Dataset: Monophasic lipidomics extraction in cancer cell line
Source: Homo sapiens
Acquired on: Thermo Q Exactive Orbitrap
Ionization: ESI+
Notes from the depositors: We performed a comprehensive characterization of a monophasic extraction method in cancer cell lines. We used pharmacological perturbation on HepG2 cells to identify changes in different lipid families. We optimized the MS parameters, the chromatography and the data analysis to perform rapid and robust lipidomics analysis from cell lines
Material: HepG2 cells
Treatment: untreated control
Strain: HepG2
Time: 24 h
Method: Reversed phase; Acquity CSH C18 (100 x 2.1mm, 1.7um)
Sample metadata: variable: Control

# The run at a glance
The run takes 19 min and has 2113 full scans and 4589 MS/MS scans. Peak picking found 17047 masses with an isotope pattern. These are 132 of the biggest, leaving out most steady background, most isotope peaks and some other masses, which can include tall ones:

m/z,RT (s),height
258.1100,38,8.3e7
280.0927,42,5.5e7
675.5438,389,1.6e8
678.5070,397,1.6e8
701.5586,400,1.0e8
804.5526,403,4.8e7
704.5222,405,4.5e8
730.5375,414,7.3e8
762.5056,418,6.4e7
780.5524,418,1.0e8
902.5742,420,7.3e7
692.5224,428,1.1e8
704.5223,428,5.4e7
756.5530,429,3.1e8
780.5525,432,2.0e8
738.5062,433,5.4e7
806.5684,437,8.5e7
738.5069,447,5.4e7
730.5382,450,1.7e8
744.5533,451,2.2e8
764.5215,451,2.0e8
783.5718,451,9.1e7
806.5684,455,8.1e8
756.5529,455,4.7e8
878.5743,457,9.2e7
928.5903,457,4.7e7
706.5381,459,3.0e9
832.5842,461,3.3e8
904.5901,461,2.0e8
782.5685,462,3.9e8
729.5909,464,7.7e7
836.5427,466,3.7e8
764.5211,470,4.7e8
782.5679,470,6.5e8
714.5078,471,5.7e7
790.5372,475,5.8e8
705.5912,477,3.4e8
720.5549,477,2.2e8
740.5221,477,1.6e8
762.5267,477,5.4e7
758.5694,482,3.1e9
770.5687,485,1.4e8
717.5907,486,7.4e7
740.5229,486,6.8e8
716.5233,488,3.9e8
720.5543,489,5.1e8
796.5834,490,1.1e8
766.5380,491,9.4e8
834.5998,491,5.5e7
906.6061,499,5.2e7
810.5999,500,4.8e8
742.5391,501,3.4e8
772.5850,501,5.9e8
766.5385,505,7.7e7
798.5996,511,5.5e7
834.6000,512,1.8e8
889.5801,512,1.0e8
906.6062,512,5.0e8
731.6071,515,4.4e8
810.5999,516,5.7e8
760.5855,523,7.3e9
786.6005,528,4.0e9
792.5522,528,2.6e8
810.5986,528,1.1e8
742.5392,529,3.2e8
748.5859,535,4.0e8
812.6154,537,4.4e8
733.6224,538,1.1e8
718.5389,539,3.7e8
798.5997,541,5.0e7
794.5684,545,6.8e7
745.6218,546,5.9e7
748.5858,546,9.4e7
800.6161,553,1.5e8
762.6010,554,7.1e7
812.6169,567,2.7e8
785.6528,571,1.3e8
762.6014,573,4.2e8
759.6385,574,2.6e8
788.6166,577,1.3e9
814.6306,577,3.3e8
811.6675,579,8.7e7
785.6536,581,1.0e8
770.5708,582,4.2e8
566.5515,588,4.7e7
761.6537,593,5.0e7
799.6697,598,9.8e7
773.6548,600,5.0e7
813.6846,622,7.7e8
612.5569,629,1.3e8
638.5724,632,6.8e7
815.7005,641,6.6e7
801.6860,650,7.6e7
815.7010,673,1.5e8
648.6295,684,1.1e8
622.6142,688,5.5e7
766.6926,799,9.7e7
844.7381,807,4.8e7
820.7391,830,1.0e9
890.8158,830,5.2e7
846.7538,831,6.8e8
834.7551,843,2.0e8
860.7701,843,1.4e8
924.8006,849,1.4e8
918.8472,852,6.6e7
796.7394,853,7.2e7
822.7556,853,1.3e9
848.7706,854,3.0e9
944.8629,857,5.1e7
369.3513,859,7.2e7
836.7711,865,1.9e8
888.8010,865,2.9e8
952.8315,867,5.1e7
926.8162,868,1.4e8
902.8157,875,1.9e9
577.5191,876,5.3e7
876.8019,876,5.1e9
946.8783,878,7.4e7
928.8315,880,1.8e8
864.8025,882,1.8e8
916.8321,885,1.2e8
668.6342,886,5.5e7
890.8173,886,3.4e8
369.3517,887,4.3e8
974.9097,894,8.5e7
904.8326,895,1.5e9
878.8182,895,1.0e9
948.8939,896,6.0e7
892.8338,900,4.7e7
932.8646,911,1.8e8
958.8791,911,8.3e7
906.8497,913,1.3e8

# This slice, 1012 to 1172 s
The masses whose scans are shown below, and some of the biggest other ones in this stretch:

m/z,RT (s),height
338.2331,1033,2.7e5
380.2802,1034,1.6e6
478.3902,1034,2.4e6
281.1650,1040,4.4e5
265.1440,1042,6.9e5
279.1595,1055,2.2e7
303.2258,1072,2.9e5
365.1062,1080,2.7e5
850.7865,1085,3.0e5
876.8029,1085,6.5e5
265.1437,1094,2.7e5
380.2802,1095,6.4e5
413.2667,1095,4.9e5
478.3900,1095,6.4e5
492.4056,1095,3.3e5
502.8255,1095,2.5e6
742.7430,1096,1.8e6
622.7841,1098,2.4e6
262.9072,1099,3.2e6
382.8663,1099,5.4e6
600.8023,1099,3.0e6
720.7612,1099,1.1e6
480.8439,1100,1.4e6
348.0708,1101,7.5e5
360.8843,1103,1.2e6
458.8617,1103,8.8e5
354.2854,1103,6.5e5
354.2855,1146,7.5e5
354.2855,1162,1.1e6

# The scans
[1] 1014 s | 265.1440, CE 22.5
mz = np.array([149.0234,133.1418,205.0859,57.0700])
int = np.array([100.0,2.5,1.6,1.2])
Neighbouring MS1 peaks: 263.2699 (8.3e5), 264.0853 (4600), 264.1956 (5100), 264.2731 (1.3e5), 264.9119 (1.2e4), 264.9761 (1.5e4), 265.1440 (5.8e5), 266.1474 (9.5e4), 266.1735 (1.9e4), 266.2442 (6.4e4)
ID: Likely formula C15H20O4 ([M+H]+, ion C15H21O4+).
Possible structures for C15H20O4 [M+H]+ (probability):
  CCCCOC(=O)c1ccccc1C(=O)OCCC: 15%
  something else: 85%
Peaks:
  149.0234 C8H5O3+

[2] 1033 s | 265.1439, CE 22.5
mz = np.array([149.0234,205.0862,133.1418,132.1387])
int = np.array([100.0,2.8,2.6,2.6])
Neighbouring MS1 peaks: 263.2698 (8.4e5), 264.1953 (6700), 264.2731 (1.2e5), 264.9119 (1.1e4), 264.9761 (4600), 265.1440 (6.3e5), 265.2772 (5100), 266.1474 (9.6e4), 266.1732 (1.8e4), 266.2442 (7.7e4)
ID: Likely formula C15H20O4 ([M+H]+, ion C15H21O4+). Class: Benzene and substituted derivatives.
Possible structures for C15H20O4 [M+H]+ (probability):
  CCCCOC(=O)c1ccccc1C(=O)OCCC: 15%
  something else: 85%
Peaks:
  149.0234 C8H5O3+

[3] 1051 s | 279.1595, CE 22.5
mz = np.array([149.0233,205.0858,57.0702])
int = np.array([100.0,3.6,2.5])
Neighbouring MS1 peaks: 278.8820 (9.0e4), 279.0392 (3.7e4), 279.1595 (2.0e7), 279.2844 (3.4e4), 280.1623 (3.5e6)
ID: Likely formula C16H22O4 ([M+H]+, ion C16H23O4+). Class: Benzene and substituted derivatives.
Possible structures for C16H22O4 [M+H]+ (probability):
  Dibutyl phthalate, CCCCOC(=O)c1ccccc1C(=O)OCCCC: 44%
  Diisobutyl phthalate, CC(C)COC(=O)c1ccccc1C(=O)OCC(C)C: 7%
  Butyl isobutyl phthalate, CCCCOC(=O)c1ccccc1C(=O)OCC(C)C: 6%
  Octyl hydrogen phthalate, CCCCCCCCOC(=O)c1ccccc1C(=O)O: 4%
  something else: 39%
Peaks:
  149.0233 C8H5O3+

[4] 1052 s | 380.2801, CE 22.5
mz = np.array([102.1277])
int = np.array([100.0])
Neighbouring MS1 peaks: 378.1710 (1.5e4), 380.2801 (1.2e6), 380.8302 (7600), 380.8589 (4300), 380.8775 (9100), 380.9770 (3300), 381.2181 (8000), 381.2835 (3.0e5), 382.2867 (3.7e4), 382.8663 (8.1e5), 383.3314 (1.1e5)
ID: Ion formula probably C22H38NO4+. A better scan would help confirm this.
Peaks:
  102.1277 C6H16N+

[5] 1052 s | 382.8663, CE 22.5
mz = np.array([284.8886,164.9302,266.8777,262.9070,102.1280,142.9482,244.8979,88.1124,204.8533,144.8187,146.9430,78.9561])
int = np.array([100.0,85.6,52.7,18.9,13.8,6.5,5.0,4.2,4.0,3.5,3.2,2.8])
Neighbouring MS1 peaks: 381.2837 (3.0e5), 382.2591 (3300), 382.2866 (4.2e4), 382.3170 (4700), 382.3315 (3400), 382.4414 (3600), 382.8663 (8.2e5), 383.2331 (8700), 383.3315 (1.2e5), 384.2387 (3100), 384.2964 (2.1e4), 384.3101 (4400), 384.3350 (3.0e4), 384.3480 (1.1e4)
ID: Likely inorganic or metal-containing ion.

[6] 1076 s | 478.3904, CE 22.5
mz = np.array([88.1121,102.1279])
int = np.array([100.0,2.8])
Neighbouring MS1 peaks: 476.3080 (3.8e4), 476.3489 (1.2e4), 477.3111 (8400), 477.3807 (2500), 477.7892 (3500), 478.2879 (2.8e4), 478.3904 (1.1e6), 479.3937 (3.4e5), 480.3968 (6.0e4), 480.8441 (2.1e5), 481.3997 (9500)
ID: The ion is C29H52NO4+.
Peaks:
  88.1121 C5H14N+

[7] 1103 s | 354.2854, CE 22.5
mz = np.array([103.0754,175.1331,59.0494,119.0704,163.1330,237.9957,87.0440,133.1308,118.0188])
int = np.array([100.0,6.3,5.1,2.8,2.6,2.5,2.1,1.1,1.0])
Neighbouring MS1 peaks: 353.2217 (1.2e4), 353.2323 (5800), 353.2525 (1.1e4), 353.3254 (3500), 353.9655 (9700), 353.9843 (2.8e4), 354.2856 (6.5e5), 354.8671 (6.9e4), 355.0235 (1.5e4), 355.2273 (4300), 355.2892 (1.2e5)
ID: Likely formula C17H36O6 ([M+NH4]+, ion C17H40NO6+). Class: Organooxygen compounds.
Possible structures for C17H36O6 [M+NH4]+ (probability):
  CCCCOCCOCCOCOCCOCCOCCCC: 24%
  something else: 76%
Peaks:
  59.0494 C3H7O+
  103.0754 C5H11O2+
  175.1331 C9H19O3+

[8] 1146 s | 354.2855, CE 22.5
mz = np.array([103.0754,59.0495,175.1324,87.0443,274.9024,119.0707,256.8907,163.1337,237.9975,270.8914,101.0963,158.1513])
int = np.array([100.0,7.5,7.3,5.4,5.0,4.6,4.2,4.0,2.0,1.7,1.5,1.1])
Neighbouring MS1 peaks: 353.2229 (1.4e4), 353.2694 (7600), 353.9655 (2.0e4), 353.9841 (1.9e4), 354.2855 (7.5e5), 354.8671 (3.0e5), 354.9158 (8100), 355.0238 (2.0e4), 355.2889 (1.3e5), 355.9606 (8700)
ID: Likely formula C17H36O6 ([M+NH4]+, ion C17H40NO6+). Class: Organooxygen compounds.
Possible structures for C17H36O6 [M+NH4]+ (probability):
  CCCCOCCOCCOCOCCOCCOCCCC: 24%
  something else: 76%
Peaks:
  59.0495 C3H7O+
  87.0443 C4H7O2+
  103.0754 C5H11O2+
  119.0707 C5H11O3+
  163.1337 C8H19O3+
  175.1324 C9H19O3+

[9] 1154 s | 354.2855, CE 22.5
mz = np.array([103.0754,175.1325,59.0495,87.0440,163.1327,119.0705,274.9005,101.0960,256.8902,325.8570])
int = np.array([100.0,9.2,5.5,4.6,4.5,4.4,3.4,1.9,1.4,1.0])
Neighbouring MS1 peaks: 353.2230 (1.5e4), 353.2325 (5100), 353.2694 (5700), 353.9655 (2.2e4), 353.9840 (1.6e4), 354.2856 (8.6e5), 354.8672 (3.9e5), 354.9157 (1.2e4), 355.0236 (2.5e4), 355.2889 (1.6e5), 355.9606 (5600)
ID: Likely formula C17H36O6 ([M+NH4]+, ion C17H40NO6+). Class: Organooxygen compounds.
Possible structures for C17H36O6 [M+NH4]+ (probability):
  CCCCOCCOCCOCOCCOCCOCCCC: 24%
  something else: 76%
Peaks:
  59.0495 C3H7O+
  87.0440 C4H7O2+
  103.0754 C5H11O2+
  119.0705 C5H11O3+
  163.1327 C8H19O3+
  175.1325 C9H19O3+

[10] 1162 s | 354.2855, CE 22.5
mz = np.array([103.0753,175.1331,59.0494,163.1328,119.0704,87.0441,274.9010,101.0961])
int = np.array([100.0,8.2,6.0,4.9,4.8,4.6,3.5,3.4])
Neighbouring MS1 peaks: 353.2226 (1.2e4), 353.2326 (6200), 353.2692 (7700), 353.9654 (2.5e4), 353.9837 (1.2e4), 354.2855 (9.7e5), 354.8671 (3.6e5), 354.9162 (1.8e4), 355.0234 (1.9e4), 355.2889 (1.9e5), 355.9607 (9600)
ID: Likely formula C17H36O6 ([M+NH4]+, ion C17H40NO6+). Class: Organooxygen compounds.
Possible structures for C17H36O6 [M+NH4]+ (probability):
  CCCCOCCOCCOCOCCOCCOCCCC: 24%
  something else: 76%
Peaks:
  59.0494 C3H7O+
  87.0441 C4H7O2+
  103.0753 C5H11O2+
  119.0704 C5H11O3+
  163.1328 C8H19O3+
  175.1331 C9H19O3+

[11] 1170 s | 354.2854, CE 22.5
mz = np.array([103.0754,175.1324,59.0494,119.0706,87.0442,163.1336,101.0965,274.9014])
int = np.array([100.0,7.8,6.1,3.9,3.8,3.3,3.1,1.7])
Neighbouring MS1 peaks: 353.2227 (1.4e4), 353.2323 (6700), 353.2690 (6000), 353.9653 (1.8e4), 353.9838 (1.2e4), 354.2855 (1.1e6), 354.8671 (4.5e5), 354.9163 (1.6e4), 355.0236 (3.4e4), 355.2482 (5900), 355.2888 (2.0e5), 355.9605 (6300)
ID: Likely formula C17H36O6 ([M+NH4]+, ion C17H40NO6+). Class: Organooxygen compounds.
Possible structures for C17H36O6 [M+NH4]+ (probability):
  CCCCOCCOCCOCOCCOCCOCCCC: 24%
  something else: 76%
Peaks:
  59.0494 C3H7O+
  103.0754 C5H11O2+
  175.1324 C9H19O3+

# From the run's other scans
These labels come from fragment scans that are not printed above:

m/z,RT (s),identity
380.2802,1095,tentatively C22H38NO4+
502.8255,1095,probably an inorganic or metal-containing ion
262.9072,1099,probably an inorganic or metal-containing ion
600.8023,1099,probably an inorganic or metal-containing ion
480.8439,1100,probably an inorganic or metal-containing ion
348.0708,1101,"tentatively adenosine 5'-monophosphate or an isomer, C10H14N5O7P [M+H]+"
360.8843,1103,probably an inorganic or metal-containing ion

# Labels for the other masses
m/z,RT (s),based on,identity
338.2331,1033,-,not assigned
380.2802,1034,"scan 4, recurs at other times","tentatively C22H38NO4+ (perhaps background, or a peak's tail)"
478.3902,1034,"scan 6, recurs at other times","C29H52NO4+ (perhaps background, or a peak's tail)"
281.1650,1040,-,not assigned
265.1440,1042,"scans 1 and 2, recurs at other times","probably C15H20O4 [M+H]+ (perhaps background, or a peak's tail)"
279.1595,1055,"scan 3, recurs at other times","probably C16H22O4 [M+H]+ (perhaps background, or a peak's tail)"
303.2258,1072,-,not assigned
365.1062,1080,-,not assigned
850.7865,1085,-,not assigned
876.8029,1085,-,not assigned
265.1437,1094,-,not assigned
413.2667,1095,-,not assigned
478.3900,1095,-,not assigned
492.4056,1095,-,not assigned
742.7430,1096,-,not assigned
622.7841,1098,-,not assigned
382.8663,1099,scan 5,probably an inorganic or metal-containing ion
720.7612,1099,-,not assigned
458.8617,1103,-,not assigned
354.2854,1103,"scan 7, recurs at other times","probably C17H36O6 [M+NH4]+ (perhaps background, or a peak's tail)"
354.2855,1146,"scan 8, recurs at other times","probably C17H36O6 [M+NH4]+ (perhaps background, or a peak's tail)"
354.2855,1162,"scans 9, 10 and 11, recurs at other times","probably C17H36O6 [M+NH4]+ (perhaps background, or a peak's tail)"